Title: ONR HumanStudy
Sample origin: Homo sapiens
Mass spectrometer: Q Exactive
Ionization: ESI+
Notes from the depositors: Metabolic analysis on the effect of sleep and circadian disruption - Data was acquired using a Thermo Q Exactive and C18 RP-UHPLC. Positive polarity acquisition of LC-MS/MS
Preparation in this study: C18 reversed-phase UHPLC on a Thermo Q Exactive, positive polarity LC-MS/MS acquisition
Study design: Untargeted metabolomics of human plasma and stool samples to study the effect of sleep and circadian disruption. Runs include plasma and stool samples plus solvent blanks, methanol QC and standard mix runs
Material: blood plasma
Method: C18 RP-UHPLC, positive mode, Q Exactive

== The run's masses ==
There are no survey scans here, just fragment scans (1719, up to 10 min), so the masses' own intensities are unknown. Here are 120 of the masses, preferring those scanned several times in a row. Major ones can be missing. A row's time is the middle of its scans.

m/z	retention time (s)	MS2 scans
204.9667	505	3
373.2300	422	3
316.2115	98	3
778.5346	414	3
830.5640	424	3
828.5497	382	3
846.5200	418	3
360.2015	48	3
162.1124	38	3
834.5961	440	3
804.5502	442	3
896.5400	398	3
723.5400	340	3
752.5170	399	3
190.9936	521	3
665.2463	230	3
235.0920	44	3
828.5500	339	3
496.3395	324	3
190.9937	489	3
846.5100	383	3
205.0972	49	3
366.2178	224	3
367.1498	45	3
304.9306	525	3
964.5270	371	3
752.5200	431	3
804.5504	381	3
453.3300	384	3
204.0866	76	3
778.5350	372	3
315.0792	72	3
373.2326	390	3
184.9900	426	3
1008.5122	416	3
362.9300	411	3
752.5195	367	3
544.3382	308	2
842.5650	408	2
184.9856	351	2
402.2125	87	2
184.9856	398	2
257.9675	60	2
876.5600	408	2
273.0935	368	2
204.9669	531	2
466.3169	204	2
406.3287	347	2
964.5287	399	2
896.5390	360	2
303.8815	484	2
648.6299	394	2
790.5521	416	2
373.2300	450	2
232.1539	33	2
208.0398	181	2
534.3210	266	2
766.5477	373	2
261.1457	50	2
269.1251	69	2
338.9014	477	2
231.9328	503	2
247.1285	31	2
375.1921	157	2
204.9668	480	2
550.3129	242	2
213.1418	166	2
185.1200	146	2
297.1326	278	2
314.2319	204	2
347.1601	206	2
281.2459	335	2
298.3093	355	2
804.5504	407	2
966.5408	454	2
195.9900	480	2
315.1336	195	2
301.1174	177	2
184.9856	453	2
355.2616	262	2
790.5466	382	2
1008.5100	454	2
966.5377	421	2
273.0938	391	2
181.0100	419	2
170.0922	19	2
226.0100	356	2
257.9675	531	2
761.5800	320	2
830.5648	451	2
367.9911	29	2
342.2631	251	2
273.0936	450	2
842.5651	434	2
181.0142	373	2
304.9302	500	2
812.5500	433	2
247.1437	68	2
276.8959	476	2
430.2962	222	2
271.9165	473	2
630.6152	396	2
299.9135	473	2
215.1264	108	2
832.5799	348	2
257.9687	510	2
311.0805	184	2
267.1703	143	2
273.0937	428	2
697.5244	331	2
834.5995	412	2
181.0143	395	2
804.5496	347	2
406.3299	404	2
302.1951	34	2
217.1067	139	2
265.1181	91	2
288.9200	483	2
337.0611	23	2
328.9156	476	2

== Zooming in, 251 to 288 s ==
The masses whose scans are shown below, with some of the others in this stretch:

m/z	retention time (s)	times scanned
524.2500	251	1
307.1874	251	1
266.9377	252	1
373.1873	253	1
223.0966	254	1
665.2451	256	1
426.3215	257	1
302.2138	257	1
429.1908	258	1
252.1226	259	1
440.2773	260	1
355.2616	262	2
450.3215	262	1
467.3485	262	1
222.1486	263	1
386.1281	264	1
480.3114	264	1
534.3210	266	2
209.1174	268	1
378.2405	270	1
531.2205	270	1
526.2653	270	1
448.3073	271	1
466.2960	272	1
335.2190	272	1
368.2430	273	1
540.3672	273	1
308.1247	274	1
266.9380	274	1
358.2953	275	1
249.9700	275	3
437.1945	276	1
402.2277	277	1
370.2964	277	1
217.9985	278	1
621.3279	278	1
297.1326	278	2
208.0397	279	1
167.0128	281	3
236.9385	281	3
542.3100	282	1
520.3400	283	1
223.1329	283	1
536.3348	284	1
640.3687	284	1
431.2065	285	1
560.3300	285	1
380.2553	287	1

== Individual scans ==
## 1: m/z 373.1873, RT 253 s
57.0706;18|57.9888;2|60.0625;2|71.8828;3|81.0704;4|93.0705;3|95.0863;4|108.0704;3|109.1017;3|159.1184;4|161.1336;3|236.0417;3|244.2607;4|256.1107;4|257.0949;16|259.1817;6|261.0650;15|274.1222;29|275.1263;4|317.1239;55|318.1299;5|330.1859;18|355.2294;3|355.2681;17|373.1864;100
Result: Likely formula C19H24N4O4 ([M+H]+, ion C19H25N4O4+). This scan alone may not settle the call. (p = 0.79).
Annotated peaks:
- 57.0706 C4H9+
- 81.0704 C6H9+
- 93.0705 C7H9+
- 95.0863 C7H11+
- 109.1017 C8H13+
- 257.0949 C17H11N3+•
- 259.1817 C16H23N2O+
- 274.1222 C17H14N4+•
- 317.1239 C15H17N4O4+ (loss of C4H8)
- 373.1864 precursor

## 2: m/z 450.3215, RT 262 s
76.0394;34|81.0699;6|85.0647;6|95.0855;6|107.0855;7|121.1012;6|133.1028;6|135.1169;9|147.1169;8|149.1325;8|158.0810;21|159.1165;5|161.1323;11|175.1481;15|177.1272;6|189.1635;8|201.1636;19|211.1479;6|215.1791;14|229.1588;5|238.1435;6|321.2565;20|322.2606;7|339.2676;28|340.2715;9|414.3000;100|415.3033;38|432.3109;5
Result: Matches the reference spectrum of Glycoursodeoxycholic acid. Formula C26H43NO5, ion [M+H]+, structure CC(CCC(=O)NCC(=O)O)C1CCC2C3C(O)CC4CC(O)CCC4(C)C3CCC12C.
Annotated peaks:
- 76.0394 C2H6NO2+
- 81.0699 C6H9+
- 85.0647 C5H9O+
- 95.0855 C7H11+
- 107.0855 C8H11+
- 121.1012 C9H13+
- 135.1169 C10H15+
- 147.1169 C11H15+
- 149.1325 C11H17+
- 158.0810 C7H12NO3+ (piece *C(C)CCC(=O)NCC(=O)O)
- 159.1165 C12H15+
- 161.1323 C12H17+
- 175.1481 C13H19+
- 177.1272 C12H17O+
- 189.1635 C14H21+
- 201.1636 C15H21+
- 211.1479 C16H19+
- 215.1791 C16H23+
- 229.1588 C16H21O+
- 238.1435 C13H20NO3+
- 321.2565 C24H33+
- 339.2676 C24H35O+
- 414.3000 C26H40NO3+ (loss of 2 H2O)
- 432.3109 C26H42NO4+ (loss of H2O)

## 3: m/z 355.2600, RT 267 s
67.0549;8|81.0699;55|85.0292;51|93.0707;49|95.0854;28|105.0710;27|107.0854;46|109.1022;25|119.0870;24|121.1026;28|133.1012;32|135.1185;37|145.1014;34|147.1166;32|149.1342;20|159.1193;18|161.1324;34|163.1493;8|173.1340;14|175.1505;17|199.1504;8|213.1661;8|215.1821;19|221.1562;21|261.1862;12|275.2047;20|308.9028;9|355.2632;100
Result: The ion is C24H35O2+. (p = 0.99). Class: Steroids and steroid derivatives.
Annotated peaks:
- 67.0549 C5H7+
- 81.0699 C6H9+
- 85.0292 C4H5O2+
- 93.0707 C7H9+
- 95.0854 C7H11+
- 107.0854 C8H11+
- 109.1022 C8H13+
- 133.1012 C10H13+
- 145.1014 C11H13+
- 147.1166 C11H15+
- 161.1324 C12H17+
- 261.1862 C17H25O2+ (loss of C7H10)
- 355.2632 precursor
Structure candidates for C24H38O4 [M+H-2H2O]+, most likely first:
- CC(CCC(=O)O)=C1CCC2C3C(O)CC4CC(O)CCC4(C)C3CCC12C 0.07
- CC(C=CC(=O)O)C1CCC2C3CC(O)C4CC(O)CCC4(C)C3CCC12C (in silico) 0.03
- not listed 0.90

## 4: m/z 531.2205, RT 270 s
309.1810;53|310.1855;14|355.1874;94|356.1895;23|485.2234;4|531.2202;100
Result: Likely formula C26H36O10 ([M+Na]+, ion C26H36NaO10+). (p = 0.90).
Annotated peaks:
- 309.1810 C19H26NaO2+
- 355.1874 C20H28NaO4+
- 531.2202 precursor

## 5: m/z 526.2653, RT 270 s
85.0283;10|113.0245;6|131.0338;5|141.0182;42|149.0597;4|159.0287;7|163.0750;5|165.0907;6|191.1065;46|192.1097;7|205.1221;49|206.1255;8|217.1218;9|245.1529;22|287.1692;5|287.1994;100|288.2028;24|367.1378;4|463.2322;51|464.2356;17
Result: Comes out with scan 4, and the two masses fit one molecule, C26H36O10, as [M+Na]+ there and [M+NH4]+ here. The ion is then C26H40NO10+.
Annotated peaks:
- 85.0283 C4H5O2+
- 131.0338 C5H7O4+
- 141.0182 C6H5O4+
- 149.0597 C9H9O2+
- 159.0287 C6H7O5+
- 163.0750 C10H11O2+
- 165.0907 C10H13O2+
- 191.1065 C12H15O2+
- 205.1221 C13H17O2+
- 217.1218 C14H17O2+
- 245.1529 C16H21O2+
- 287.1994 C19H27O2+
- 367.1378 C18H23O8+
- 463.2322 C25H35O8+ (loss of CH5NO2)

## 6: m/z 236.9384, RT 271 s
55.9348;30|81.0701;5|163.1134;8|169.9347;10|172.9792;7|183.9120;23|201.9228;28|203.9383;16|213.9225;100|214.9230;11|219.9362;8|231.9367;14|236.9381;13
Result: Likely inorganic or metal-containing ion. (p = 0.80)

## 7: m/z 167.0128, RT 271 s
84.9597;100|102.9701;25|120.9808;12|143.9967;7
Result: Likely inorganic or metal-containing ion. (p = 0.80)

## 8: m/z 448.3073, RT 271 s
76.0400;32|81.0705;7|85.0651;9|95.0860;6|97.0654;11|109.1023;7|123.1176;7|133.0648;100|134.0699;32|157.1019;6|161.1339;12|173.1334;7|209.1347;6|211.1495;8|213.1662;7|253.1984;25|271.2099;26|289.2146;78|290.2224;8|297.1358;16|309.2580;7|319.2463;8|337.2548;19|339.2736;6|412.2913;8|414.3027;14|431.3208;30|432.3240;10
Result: Tentative composition C26H42NO5+. This spectrum alone may not be enough to confirm it. (p = 0.55).
Annotated peaks:
- 76.0400 C2H6NO2+
- 81.0705 C6H9+
- 85.0651 C5H9O+
- 95.0860 C7H11+
- 97.0654 C6H9O+
- 123.1176 C9H15+
- 133.0648 C9H9O+
- 157.1019 C12H13+
- 173.1334 C13H17+
- 211.1495 C16H19+
- 289.2146 C19H29O2+
- 309.2580 C23H33+
- 319.2463 C17H35O5+

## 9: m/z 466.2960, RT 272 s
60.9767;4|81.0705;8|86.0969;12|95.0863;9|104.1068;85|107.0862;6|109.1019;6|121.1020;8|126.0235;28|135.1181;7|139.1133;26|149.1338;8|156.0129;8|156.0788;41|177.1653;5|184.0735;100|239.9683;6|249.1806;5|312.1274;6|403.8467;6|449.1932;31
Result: A weak lead: LPC 14:1, C22H44NO7P, [M+H]+. This scan alone may not settle the call. (p = 0.54).
Annotated peaks:
- 81.0705 C6H9+
- 86.0969 C5H12N+
- 95.0863 C7H11+
- 104.1068 C5H14NO+
- 107.0862 C8H11+
- 109.1019 C8H13+
- 121.1020 C9H13+
- 156.0788 C4H15NO3P+
- 184.0735 C5H15NO4P+

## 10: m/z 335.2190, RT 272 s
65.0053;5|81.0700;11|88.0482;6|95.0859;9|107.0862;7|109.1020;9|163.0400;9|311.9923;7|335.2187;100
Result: Tentative composition C18H32NaO4+. (p = 0.72).
Annotated peaks:
- 81.0700 C6H9+
- 95.0859 C7H11+
- 107.0862 C8H11+
- 109.1020 C8H13+
- 335.2187 precursor

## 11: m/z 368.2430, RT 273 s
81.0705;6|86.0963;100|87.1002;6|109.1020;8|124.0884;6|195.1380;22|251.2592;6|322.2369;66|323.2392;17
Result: Likely formula C20H33NO5 ([M+H]+, ion C20H34NO5+). (p = 0.76).
Annotated peaks:
- 81.0705 C6H9+
- 86.0963 C5H12N+
- 109.1020 C8H13+
- 195.1380 C12H19O2+
- 322.2369 C19H32NO3+ (loss of CH2O2)

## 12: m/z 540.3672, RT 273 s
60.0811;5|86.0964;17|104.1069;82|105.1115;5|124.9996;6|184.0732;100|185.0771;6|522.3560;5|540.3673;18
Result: Likely formula C26H54NO8P ([M+H]+, ion C26H55NO8P+). (p = 0.94). Class: Glycerophospholipids.
Annotated peaks:
- 60.0811 C3H10N+
- 86.0964 C5H12N+
- 104.1069 C5H14NO+
- 124.9996 C2H6O4P+
- 184.0732 C5H15NO4P+
- 522.3560 C26H53NO7P+ (loss of H2O)
- 540.3673 precursor

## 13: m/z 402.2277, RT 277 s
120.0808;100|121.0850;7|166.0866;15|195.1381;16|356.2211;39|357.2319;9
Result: Likely formula C23H31NO5 ([M+H]+, ion C23H32NO5+). (p = 0.87). Class: Carboxylic acids and derivatives.
Annotated peaks:
- 120.0808 C8H10N+
- 166.0866 C9H12NO2+
- 195.1381 C12H19O2+
- 356.2211 C22H30NO3+ (loss of CH2O2)

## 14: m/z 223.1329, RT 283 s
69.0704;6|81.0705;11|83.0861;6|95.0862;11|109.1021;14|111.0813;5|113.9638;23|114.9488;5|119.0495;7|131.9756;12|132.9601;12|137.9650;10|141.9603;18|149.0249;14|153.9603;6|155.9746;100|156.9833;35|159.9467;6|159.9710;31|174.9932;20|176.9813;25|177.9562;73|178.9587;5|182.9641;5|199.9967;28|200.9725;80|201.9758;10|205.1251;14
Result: Likely inorganic or metal-containing ion. (p = 0.80)

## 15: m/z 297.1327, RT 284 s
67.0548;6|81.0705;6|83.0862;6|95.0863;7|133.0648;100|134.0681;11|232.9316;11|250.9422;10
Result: Likely formula C15H20O6 ([M+H]+, ion C15H21O6+). (p = 0.82).
Annotated peaks:
- 67.0548 C5H7+
- 81.0705 C6H9+
- 83.0862 C6H11+
- 95.0863 C7H11+
- 133.0648 C9H9O+

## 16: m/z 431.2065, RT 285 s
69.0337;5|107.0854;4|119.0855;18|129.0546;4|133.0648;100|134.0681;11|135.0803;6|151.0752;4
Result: Likely formula C24H30O7 ([M+H]+, ion C24H31O7+). (p = 0.91). Class: Benzene and substituted derivatives.
Annotated peaks:
- 69.0337 C4H5O+
- 107.0854 C8H11+
- 119.0855 C9H11+
- 129.0546 C6H9O3+
- 133.0648 C9H9O+
- 135.0803 C9H11O+
- 151.0752 C9H11O2+

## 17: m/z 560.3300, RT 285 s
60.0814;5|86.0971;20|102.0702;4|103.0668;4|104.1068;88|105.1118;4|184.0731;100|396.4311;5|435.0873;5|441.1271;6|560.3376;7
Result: Low-mass fragments fit 104.1068 C5H14NO+, 86.0971 C5H12N+.

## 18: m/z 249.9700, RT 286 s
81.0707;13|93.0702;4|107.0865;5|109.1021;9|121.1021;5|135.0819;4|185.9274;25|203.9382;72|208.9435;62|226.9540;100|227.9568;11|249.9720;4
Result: Unassigned.

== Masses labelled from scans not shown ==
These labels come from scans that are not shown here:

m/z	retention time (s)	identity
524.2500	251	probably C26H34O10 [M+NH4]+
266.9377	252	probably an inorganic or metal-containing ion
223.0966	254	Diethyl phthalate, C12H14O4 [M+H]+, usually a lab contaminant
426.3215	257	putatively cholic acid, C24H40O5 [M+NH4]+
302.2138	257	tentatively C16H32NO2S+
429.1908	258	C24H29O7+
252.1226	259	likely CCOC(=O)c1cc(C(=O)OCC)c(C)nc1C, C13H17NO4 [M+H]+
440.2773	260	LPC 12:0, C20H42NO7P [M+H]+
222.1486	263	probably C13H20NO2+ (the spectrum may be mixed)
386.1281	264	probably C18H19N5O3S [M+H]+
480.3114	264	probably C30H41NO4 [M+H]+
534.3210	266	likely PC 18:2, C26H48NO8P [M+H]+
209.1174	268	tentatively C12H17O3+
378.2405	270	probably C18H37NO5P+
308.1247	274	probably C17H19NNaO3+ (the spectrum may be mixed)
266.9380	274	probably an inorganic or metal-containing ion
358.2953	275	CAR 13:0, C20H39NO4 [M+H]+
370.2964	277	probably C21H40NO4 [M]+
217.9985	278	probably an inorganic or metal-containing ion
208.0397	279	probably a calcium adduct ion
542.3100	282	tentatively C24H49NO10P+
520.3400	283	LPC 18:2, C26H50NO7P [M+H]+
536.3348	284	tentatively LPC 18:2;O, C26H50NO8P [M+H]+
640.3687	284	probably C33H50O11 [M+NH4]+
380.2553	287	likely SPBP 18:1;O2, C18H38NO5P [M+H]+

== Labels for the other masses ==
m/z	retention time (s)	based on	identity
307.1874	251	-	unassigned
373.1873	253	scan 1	probably C19H24N4O4 [M+H]+
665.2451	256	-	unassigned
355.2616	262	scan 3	C24H35O2+
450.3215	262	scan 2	putatively Glycoursodeoxycholic acid, C26H43NO5 [M+H]+
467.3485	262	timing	probably [M+NH4]+ of the molecule that gives 450.3215 (putatively Glycoursodeoxycholic acid)
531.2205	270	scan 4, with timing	probably [M+Na]+ of the molecule that gives 526.2653 (C26H36O10)
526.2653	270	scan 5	probably C26H36O10 [M+NH4]+
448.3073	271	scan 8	tentatively C26H42NO5+
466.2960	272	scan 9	tentatively LPC 14:1, C22H44NO7P [M+H]+
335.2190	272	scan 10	tentatively C18H32NaO4+
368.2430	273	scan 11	probably C20H33NO5 [M+H]+
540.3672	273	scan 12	probably C26H54NO8P [M+H]+
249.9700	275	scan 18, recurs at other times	unassigned (perhaps background, or a peak's tail)
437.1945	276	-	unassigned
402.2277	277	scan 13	probably C23H31NO5 [M+H]+
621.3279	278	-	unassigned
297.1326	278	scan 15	probably C15H20O6 [M+H]+
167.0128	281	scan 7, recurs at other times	probably an inorganic or metal-containing ion (perhaps background, or a peak's tail)
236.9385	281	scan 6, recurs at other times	probably an inorganic or metal-containing ion (perhaps background, or a peak's tail)
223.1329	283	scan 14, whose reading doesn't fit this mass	unassigned
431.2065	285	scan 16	probably C24H30O7 [M+H]+
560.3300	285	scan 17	unassigned

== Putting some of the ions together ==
- At 262 s, 2 masses probably come from one molecule, putatively Glycoursodeoxycholic acid (C26H43NO5): 450.3215 [M+H]+ and 467.3485 [M+NH4]+.
- At 270 s, 2 masses probably come from one molecule, C26H36O10: 526.2653 [M+NH4]+ and 531.2205 [M+Na]+.